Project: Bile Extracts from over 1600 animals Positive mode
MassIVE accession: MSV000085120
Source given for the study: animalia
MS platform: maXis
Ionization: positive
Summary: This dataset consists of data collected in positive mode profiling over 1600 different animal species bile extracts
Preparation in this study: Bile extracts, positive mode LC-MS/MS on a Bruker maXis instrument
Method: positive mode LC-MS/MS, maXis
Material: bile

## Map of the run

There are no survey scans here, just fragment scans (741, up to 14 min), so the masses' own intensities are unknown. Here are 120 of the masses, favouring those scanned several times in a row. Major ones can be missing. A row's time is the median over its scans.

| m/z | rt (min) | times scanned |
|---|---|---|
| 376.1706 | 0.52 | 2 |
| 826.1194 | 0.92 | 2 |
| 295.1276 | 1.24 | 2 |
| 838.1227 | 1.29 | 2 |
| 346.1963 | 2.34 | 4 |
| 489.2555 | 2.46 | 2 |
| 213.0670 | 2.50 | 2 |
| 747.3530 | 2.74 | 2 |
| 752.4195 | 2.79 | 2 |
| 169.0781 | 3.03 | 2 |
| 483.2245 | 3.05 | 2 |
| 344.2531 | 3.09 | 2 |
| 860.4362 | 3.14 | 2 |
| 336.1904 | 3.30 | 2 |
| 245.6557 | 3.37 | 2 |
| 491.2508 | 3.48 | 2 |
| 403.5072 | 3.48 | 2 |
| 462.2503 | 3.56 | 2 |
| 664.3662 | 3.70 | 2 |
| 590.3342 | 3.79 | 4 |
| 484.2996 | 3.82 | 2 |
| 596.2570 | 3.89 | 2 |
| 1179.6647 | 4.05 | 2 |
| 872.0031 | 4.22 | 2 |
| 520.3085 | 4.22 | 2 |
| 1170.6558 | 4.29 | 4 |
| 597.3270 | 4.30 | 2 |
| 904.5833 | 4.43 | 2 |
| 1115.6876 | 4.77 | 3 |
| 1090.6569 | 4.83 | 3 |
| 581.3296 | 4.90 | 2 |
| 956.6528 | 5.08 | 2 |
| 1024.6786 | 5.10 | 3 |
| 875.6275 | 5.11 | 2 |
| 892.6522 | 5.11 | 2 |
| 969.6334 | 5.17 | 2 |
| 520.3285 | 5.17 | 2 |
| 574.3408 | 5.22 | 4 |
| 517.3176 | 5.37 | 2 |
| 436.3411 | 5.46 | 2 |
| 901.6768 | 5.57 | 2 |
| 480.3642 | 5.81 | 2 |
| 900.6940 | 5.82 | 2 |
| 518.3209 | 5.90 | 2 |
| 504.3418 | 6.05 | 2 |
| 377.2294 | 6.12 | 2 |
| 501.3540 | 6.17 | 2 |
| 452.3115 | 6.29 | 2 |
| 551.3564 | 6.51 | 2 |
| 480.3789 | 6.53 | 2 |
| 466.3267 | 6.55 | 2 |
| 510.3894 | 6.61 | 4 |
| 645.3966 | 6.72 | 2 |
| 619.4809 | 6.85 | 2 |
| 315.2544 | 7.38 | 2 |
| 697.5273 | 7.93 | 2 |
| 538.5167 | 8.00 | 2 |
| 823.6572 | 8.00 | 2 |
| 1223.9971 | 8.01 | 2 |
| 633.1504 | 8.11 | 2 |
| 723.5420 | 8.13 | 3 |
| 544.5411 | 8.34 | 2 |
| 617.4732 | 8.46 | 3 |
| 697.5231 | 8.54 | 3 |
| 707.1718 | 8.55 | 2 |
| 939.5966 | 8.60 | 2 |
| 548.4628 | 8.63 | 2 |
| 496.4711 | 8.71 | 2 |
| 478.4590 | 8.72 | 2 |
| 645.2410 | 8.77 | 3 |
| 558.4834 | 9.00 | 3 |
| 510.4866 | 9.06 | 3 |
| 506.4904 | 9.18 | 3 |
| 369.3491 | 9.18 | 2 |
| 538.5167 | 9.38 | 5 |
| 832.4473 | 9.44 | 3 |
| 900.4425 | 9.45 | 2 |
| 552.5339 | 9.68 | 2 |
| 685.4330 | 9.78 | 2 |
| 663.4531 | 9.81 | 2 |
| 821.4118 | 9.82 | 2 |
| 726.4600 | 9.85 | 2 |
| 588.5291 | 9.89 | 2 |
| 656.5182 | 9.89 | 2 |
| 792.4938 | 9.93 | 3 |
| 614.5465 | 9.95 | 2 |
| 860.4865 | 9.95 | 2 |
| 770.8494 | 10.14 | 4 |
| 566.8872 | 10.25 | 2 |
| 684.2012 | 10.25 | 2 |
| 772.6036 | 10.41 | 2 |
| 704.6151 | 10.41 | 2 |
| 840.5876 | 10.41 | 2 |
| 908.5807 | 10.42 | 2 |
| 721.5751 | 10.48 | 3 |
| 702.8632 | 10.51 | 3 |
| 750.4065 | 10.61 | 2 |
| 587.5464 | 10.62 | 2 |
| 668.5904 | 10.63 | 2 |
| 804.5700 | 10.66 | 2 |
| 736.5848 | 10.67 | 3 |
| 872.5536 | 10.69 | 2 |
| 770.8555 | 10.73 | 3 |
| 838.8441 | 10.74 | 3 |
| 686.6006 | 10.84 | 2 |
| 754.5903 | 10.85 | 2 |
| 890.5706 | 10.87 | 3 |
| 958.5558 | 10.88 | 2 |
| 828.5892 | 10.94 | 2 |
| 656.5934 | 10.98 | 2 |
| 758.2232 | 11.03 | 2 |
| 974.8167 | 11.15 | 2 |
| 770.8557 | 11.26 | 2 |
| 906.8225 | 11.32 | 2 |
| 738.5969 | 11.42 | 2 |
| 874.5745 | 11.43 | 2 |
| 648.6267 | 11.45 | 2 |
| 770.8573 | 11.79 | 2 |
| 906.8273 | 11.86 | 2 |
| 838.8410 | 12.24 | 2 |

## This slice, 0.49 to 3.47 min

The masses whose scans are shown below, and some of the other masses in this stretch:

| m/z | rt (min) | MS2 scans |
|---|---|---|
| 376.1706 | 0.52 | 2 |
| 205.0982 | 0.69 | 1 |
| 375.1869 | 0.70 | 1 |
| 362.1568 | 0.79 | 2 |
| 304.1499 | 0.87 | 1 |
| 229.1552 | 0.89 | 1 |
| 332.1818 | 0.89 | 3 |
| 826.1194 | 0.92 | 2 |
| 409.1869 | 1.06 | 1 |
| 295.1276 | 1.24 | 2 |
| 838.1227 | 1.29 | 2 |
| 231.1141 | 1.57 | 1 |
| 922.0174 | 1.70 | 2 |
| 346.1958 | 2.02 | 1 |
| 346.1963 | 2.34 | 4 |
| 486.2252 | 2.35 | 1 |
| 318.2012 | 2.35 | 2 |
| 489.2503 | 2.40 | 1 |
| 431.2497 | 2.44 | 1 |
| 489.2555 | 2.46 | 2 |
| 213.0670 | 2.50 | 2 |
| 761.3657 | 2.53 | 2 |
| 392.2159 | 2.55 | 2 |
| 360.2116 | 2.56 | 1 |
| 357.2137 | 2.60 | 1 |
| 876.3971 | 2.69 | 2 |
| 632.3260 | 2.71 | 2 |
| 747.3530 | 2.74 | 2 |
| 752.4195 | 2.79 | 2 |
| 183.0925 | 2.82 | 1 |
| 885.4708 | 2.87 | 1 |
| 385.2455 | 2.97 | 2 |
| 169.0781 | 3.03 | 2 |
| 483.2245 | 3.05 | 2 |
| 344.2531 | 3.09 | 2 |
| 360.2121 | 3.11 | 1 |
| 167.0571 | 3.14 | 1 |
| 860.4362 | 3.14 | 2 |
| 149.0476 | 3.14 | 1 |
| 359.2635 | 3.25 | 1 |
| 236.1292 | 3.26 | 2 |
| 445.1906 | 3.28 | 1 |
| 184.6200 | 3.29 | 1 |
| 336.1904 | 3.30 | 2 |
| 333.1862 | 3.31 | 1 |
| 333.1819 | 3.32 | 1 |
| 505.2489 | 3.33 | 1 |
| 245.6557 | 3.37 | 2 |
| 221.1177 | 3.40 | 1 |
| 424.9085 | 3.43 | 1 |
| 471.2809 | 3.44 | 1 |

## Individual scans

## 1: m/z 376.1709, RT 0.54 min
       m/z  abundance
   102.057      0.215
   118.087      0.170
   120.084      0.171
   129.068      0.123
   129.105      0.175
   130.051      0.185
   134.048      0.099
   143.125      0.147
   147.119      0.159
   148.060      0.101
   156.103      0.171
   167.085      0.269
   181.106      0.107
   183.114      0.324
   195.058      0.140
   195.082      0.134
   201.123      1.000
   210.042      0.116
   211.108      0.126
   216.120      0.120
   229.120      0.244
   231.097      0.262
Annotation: Fragments with one fitting formula: 118.087 C5H12NO2+, 102.057 C4H8NO2+.

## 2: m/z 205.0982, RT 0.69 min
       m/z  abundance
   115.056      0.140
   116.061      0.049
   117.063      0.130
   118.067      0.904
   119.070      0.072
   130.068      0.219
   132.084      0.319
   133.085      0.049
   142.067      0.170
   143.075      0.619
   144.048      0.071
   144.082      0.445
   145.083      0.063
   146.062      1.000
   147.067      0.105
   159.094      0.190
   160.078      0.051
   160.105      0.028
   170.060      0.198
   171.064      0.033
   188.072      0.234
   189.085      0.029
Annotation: [M+H]+ of Tryptophan (C11H12N2O2); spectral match. c1[nH]c2ccccc2c1CC(N)C(=O)O.
Peak assignments:
- 115.056: C9H7+ (loss of C2H6N2O2)
- 118.067: C8H8N+ (piece *c1c[nH]c2ccccc12)
- 142.067: C10H8N+ (loss of CH5NO2)
- 144.082: C10H10N+ (loss of CH3NO2)
- 146.062: C9H8NO+ (loss of C2H5NO)
- 170.060: C11H8NO+ (loss of H2O + NH3)
- 188.072: C11H10NO2+ (loss of NH3)

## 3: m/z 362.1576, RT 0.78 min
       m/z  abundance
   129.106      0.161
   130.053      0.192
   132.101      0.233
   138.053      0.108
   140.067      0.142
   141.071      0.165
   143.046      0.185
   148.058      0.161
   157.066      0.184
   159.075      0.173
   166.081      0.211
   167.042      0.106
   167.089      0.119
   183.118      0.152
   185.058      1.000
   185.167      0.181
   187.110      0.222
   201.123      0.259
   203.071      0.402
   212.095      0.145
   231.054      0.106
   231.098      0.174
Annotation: No confident match or formula.

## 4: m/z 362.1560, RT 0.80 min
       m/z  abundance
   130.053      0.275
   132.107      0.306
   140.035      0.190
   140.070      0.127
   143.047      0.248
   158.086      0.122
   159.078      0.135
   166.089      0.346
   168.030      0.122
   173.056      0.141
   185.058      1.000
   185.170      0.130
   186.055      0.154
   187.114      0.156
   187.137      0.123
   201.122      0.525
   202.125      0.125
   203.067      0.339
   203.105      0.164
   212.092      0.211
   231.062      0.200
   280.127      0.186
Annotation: Mass differences fit C8H13NO5 to 159.078.

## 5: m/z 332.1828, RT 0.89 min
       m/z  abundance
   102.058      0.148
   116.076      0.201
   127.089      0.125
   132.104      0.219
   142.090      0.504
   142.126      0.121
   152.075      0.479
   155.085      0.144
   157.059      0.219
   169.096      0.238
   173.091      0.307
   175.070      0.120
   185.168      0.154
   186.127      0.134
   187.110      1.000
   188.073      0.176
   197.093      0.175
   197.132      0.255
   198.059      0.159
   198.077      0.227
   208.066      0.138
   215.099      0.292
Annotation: Mass differences fit C6H10O4 to 186.127. Fragments with one fitting formula: 132.104 C6H14NO2+, 127.089 C6H11N2O+.

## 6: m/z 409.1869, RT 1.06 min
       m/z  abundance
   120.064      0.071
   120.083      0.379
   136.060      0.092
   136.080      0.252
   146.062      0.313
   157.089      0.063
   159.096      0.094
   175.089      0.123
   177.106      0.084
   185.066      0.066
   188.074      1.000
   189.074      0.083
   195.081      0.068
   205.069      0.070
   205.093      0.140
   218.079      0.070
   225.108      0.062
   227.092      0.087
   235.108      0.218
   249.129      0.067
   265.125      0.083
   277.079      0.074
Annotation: Best ion formula, uncertain: C22H25N4O4+. Much of the strong signal is not assigned to this ion.

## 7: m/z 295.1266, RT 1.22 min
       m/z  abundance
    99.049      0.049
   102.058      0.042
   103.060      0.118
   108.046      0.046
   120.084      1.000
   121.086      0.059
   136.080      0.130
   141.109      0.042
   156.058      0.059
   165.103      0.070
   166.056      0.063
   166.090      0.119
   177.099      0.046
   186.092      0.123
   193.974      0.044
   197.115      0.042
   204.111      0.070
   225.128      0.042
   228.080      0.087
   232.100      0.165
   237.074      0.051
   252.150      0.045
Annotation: Best ion formula, uncertain: C14H19N2O5+. Much of the strong signal is not assigned to this ion.

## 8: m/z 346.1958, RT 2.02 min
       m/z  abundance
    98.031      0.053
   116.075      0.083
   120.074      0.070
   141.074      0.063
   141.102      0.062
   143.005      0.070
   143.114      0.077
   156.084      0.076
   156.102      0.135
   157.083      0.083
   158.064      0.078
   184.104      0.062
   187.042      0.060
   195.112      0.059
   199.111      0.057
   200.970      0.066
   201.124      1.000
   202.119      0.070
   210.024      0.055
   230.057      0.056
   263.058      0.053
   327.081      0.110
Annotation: Likely formula C15H27N3O6 ([M+H]+, ion C15H28N3O6+). This scan alone may not settle the call.
Peak assignments:
- 141.102: C7H13N2O+
- 156.102: C8H14NO2+
- 195.112: C10H15N2O2+
- 201.124: C9H17N2O3+
- 202.119: C8H16N3O3+

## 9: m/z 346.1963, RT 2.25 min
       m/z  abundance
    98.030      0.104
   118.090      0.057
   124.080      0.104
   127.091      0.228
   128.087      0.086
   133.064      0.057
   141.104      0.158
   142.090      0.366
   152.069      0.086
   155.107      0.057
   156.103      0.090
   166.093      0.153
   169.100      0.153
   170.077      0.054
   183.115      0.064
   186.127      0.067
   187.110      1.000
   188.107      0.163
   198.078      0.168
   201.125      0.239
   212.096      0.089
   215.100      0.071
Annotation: Likely formula C15H27N3O6 ([M+H]+, ion C15H28N3O6+). This scan alone may not settle the call.
Peak assignments:
- 133.064: C9H9O+
- 141.104: C7H13N2O+
- 152.069: C8H10NO2+
- 155.107: C9H15O2+
- 156.103: C8H14NO2+
- 169.100: C13H13+
- 170.077: C3H12N3O5+
- 183.115: C9H15N2O2+
- 186.127: C13H16N+
- 187.110: C8H15N2O3+
- 188.107: C12H14NO+
- 198.078: C9H12NO4+
- 201.125: C9H17N2O3+

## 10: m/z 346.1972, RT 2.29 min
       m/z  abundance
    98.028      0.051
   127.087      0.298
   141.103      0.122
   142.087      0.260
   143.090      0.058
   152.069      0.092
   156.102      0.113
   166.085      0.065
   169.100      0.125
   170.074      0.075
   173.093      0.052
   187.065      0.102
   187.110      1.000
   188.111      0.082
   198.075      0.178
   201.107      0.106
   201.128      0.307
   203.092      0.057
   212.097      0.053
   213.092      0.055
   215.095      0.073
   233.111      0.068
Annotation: Best ion formula, uncertain: C15H28N3O6+. This scan alone may not settle the call.
Peak assignments:
- 127.087: C6H11N2O+
- 141.103: C7H13N2O+
- 142.087: C7H12NO2+
- 152.069: C8H10NO2+
- 156.102: C8H14NO2+
- 166.085: C9H12NO2+
- 169.100: C13H13+
- 173.093: C7H13N2O3+
- 187.110: C8H15N2O3+
- 201.128: C14H17O+
- 203.092: C9H15O5+
- 213.092: C14H13O2+
- 233.111: C9H17N2O5+
Possible structures for C15H27N3O6 [M+H]+ (probability):
- Val-Asp-Ile, CCC(C)C(NC(=O)C(CC(=O)O)NC(=O)C(N)C(C)C)C(=O)O (0.20)
- Leu-Asp-Val, CC(C)CC(N)C(=O)NC(CC(=O)O)C(=O)NC(C(=O)O)C(C)C (0.08)
- Val-Asp-Leu, CC(C)CC(NC(=O)C(CC(=O)O)NC(=O)C(N)C(C)C)C(=O)O (0.03)
- Ile-Asp-Val, CCC(C)C(N)C(=O)NC(CC(=O)O)C(=O)NC(C(=O)O)C(C)C (0.03)
- not listed (0.66)

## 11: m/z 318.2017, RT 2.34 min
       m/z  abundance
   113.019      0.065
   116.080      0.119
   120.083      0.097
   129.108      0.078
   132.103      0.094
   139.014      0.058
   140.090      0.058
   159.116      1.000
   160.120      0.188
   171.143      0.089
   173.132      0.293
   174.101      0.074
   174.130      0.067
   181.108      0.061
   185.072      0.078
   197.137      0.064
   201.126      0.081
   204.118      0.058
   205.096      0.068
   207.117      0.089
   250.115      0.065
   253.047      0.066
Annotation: Likely formula C14H27N3O5 ([M+H]+, ion C14H28N3O5+). Likely class: Carboxylic acids and derivatives.
Peak assignments:
- 116.080: C4H10N3O+
- 132.103: C6H14NO2+
- 139.014: C5H3N2O3+
- 159.116: C12H15+
- 173.132: C13H17+
- 174.130: C12H16N+
- 181.108: C7H17O5+
- 201.126: C9H17N2O3+
- 205.096: C11H13N2O2+

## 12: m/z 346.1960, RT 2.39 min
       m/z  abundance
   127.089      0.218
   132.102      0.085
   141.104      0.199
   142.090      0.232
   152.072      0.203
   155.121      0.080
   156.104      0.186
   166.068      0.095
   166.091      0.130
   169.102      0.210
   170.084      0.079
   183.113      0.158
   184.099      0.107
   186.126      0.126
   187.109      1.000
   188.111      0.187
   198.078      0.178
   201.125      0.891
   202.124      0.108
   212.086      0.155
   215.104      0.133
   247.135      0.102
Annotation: Likely formula C15H27N3O6 ([M+H]+, ion C15H28N3O6+).
Peak assignments:
- 132.102: C6H14NO2+
- 141.104: C7H13N2O+
- 152.072: C8H10NO2+
- 156.104: C8H14NO2+
- 169.102: C13H13+
- 183.113: C9H15N2O2+
- 184.099: C9H14NO3+
- 187.109: C8H15N2O3+
- 198.078: C9H12NO4+
- 201.125: C9H17N2O3+
- 202.124: C13H16NO+
- 212.086: C5H14N3O6+
- 215.104: C9H15N2O4+

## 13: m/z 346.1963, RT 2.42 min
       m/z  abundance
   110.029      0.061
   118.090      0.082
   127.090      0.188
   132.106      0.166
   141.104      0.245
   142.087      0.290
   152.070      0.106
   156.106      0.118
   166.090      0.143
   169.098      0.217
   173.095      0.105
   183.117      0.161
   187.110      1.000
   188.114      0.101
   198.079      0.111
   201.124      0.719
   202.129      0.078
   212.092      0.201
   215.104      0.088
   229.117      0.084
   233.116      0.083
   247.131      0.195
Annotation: Best ion formula, uncertain: C15H28N3O6+. This scan alone may not settle the call.
Peak assignments:
- 141.104: C7H13N2O+
- 142.087: C7H12NO2+
- 152.070: C8H10NO2+
- 169.098: C8H13N2O2+
- 183.117: C14H15+
- 187.110: C8H15N2O3+
- 201.124: C9H17N2O3+
- 212.092: C10H14NO4+
- 215.104: C9H15N2O4+
- 229.117: C10H17N2O4+
- 247.131: C10H19N2O5+ (loss of C5H9NO)
Possible structures for C15H27N3O6 [M+H]+ (probability):
- Val-Asp-Ile, CCC(C)C(NC(=O)C(CC(=O)O)NC(=O)C(N)C(C)C)C(=O)O (0.20)
- Leu-Asp-Val, CC(C)CC(N)C(=O)NC(CC(=O)O)C(=O)NC(C(=O)O)C(C)C (0.08)
- Val-Asp-Leu, CC(C)CC(NC(=O)C(CC(=O)O)NC(=O)C(N)C(C)C)C(=O)O (0.03)
- Ile-Asp-Val, CCC(C)C(N)C(=O)NC(CC(=O)O)C(=O)NC(C(=O)O)C(C)C (0.03)
- not listed (0.66)

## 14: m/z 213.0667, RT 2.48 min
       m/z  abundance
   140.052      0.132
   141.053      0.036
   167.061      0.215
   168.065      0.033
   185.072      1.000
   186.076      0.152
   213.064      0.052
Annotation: Likely formula C12H8N2O2 ([M+H]+, ion C12H9N2O2+).
Peak assignments:
- 167.061: C11H7N2+ (loss of CH2O2)
- 185.072: C11H9N2O+ (loss of CO)
- 213.064: C12H9N2O2+ (precursor)
Possible structures for C12H8N2O2 [M+H]+ (probability):
- 9H-pyrido[3,4-b]indole-3-carboxylic acid, O=C(O)c1cc2c(cn1)[nH]c1ccccc12 (0.24)
- 1,6-Phenazinediol, O=c1cccc2[nH]c3c(O)cccc3nc1-2 (0.05)
- not listed (0.71)

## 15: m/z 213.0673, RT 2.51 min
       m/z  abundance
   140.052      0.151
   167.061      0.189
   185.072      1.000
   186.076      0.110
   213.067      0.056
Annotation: Likely formula C12H8N2O2 ([M+H]+, ion C12H9N2O2+).
Peak assignments:
- 140.052: C10H6N+ (loss of C2H3NO2)
- 167.061: C11H7N2+ (loss of CH2O2)
- 185.072: C11H9N2O+ (loss of CO)
- 213.067: C12H9N2O2+ (precursor)
Possible structures for C12H8N2O2 [M+H]+ (probability):
- 9H-pyrido[3,4-b]indole-3-carboxylic acid, O=C(O)c1cc2c(cn1)[nH]c1ccccc12 (0.24)
- 1,6-Phenazinediol, O=c1cccc2[nH]c3c(O)cccc3nc1-2 (0.05)
- not listed (0.71)

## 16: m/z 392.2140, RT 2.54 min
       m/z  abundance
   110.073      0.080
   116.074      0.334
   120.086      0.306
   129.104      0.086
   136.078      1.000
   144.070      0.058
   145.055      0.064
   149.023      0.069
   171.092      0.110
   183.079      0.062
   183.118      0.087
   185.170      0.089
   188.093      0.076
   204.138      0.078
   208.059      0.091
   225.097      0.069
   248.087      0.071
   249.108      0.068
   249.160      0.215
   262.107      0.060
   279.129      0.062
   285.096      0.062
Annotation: Likely formula C20H29N3O5 ([M+H]+, ion C20H30N3O5+). This scan alone may not settle the call.
Peak assignments:
- 110.073: C5H8N3+
- 129.104: C6H13N2O+
- 136.078: C8H10NO+
- 149.023: C8H5O3+
- 171.092: C11H11N2+
- 183.118: C14H15+
- 188.093: C8H14NO4+
- 204.138: C13H18NO+
- 208.059: C10H10NO4+
- 249.160: C14H21N2O2+
- 262.107: C14H16NO4+
Possible structures for C20H29N3O5 [M+H]+ (probability):
- Tyr-Ile-Pro, CCC(C)C(NC(=O)C(N)Cc1ccc(O)cc1)C(=O)N1CCCC1C(=O)O (0.11)
- Leu-Tyr-Pro, CC(C)CC(N)C(=O)NC(Cc1ccc(O)cc1)C(=O)N1CCCC1C(=O)O (0.11)
- Tyr-Leu-Pro, CC(C)CC(NC(=O)C(N)Cc1ccc(O)cc1)C(=O)N1CCCC1C(=O)O (0.10)
- Ile-Tyr-Pro, CCC(C)C(N)C(=O)NC(Cc1ccc(O)cc1)C(=O)N1CCCC1C(=O)O (0.07)
- not listed (0.61)

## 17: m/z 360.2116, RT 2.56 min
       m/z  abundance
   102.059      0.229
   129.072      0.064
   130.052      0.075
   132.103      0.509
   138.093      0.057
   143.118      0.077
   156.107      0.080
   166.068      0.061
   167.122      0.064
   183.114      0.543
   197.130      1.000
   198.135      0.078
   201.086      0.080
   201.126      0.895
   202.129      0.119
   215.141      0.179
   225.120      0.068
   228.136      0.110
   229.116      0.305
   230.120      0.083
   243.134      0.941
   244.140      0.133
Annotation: Likely formula C16H29N3O6 ([M+H]+, ion C16H30N3O6+).
Peak assignments:
- 129.072: C10H9+
- 130.052: C5H8NO3+
- 132.103: C6H14NO2+
- 138.093: C8H12NO+
- 143.118: C7H15N2O+
- 183.114: C9H15N2O2+
- 197.130: C10H17N2O2+
- 201.086: C8H13N2O4+
- 201.126: C9H17N2O3+
- 215.141: C10H19N2O3+
- 243.134: C11H19N2O4+
Possible structures for C16H29N3O6 [M+H]+ (probability):
- Val-Glu-Leu, CC(C)CC(NC(=O)C(CCC(=O)O)NC(=O)C(N)C(C)C)C(=O)O (0.06)
- Glu-Val-Leu, CC(C)CC(NC(=O)C(NC(=O)C(N)CCC(=O)O)C(C)C)C(=O)O (0.06)
- Val-Glu-Ile, CCC(C)C(NC(=O)C(CCC(=O)O)NC(=O)C(N)C(C)C)C(=O)O (0.05)
- not listed (0.83)

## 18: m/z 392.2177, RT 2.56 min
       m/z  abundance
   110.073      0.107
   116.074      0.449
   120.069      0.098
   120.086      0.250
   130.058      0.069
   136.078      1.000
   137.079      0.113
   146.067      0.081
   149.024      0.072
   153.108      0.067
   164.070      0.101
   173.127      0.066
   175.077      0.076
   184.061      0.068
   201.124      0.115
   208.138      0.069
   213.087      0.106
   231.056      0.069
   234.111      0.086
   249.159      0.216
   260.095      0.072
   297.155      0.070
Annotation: Likely formula C20H29N3O5 ([M+H]+, ion C20H30N3O5+).
Peak assignments:
- 136.078: C8H10NO+
- 149.024: C8H5O3+
- 164.070: C9H10NO2+
- 175.077: C11H11O2+
- 184.061: C8H10NO4+
- 201.124: C9H17N2O3+
- 213.087: C9H13N2O4+
- 249.159: C14H21N2O2+
Possible structures for C20H29N3O5 [M+H]+ (probability):
- Tyr-Ile-Pro, CCC(C)C(NC(=O)C(N)Cc1ccc(O)cc1)C(=O)N1CCCC1C(=O)O (0.15)
- Leu-Tyr-Pro, CC(C)CC(N)C(=O)NC(Cc1ccc(O)cc1)C(=O)N1CCCC1C(=O)O (0.15)
- Tyr-Leu-Pro, CC(C)CC(NC(=O)C(N)Cc1ccc(O)cc1)C(=O)N1CCCC1C(=O)O (0.14)
- Ile-Tyr-Pro, CCC(C)C(N)C(=O)NC(Cc1ccc(O)cc1)C(=O)N1CCCC1C(=O)O (0.10)
- not listed (0.46)

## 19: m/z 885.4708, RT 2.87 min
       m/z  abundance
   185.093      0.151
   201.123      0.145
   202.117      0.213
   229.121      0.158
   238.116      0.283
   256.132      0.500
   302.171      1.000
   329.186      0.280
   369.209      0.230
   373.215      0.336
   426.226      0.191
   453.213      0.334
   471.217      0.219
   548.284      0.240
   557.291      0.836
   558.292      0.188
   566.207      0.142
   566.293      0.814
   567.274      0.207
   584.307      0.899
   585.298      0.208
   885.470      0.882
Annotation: Unassigned.

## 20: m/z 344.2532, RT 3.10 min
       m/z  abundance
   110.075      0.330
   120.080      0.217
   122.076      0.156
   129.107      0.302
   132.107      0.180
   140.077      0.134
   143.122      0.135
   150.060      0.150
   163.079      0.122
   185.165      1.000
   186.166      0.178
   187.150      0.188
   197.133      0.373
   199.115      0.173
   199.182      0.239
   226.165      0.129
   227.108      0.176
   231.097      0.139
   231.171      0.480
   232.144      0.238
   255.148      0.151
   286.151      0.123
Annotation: Best ion formula, uncertain: C17H34N3O4+. This scan alone may not settle the call.

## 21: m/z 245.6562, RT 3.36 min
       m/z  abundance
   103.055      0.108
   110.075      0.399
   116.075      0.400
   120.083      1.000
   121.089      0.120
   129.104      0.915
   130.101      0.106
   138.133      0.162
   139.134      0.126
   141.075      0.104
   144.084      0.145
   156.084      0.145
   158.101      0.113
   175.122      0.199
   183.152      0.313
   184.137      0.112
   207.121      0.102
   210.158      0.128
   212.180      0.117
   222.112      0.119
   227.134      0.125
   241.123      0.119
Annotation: Unassigned.

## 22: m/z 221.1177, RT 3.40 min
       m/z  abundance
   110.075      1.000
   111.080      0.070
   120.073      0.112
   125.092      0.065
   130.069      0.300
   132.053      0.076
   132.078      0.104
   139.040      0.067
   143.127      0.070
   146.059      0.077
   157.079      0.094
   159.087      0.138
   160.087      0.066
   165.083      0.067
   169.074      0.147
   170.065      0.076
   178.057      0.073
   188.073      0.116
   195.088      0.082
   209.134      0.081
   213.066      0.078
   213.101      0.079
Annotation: Ranked ion formulas (unconfirmed): C13H17O3+, score 0.12.

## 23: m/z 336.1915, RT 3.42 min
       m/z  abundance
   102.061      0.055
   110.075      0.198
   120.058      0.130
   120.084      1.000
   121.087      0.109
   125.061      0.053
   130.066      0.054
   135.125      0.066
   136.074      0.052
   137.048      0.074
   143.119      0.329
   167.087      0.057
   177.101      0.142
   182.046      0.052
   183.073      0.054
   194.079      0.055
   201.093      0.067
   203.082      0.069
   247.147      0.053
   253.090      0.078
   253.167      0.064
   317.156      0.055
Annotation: Best ion formula, uncertain: C17H26N3O4+. Much of the strong signal is not assigned to this ion.

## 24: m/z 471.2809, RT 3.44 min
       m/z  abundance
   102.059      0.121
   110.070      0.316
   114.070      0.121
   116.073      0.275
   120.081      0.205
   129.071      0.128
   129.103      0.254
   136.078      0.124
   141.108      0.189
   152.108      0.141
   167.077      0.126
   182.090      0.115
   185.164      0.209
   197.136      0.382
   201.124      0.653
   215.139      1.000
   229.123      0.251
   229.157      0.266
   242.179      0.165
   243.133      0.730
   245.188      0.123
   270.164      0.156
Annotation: Best ion formula, uncertain: C22H39N4O7+.
Peak assignments:
- 110.070: C5H8N3+
- 116.073: C5H10NO2+
- 120.081: C8H10N+
- 129.071: C10H9+
- 129.103: C6H13N2O+
- 152.108: C9H14NO+
- 185.164: C10H21N2O+
- 201.124: C9H17N2O3+
- 215.139: C10H19N2O3+
- 229.123: C15H17O2+
- 270.164: C9H24N3O6+

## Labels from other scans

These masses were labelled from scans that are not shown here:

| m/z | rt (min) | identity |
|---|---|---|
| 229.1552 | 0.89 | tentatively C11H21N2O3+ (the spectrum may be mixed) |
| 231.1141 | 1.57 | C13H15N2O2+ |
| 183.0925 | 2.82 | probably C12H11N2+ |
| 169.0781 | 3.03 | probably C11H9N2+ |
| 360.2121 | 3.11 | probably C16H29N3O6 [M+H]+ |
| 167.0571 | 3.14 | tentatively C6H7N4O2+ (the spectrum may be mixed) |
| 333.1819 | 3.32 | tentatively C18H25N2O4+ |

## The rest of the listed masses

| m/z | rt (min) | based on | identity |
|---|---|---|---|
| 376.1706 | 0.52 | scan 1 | unassigned |
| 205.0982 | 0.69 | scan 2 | putatively Tryptophan, C11H12N2O2 [M+H]+ |
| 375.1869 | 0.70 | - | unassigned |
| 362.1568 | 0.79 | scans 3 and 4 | unassigned |
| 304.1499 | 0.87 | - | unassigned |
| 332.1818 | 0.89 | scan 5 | unassigned |
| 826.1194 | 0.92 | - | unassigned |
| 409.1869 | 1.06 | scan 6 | tentatively C22H25N4O4+ (the spectrum may be mixed) |
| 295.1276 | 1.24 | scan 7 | tentatively C14H19N2O5+ (the spectrum may be mixed) |
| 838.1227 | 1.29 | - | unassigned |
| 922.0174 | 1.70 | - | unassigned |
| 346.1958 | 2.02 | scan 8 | probably C15H27N3O6 [M+H]+ |
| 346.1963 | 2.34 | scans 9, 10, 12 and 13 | probably C15H27N3O6 [M+H]+ |
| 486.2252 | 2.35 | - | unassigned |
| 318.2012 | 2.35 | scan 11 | probably C14H27N3O5 [M+H]+ |
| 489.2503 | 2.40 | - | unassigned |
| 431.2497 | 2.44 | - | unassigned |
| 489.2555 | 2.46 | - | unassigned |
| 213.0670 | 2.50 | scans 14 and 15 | probably C12H8N2O2 [M+H]+ |
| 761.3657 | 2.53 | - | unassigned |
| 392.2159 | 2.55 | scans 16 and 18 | probably C20H29N3O5 [M+H]+ |
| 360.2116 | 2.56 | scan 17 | probably C16H29N3O6 [M+H]+ |
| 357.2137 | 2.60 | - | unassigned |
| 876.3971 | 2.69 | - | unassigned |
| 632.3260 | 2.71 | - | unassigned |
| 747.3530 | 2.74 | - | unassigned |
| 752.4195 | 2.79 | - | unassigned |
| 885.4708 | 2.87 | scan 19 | unassigned |
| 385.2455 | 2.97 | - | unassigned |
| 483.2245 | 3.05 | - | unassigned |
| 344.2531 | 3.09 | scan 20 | tentatively C17H34N3O4+ |
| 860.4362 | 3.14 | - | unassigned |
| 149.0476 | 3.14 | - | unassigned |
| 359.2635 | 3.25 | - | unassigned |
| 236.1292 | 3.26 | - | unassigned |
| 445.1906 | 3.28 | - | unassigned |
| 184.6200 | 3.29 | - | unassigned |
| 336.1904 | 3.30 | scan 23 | tentatively C17H26N3O4+ (the spectrum may be mixed) |
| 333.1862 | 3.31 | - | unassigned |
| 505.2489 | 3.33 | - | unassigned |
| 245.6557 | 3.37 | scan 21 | unassigned |
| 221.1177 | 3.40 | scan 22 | unassigned |
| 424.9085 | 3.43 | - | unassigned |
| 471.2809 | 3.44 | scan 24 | tentatively C22H39N4O7+ |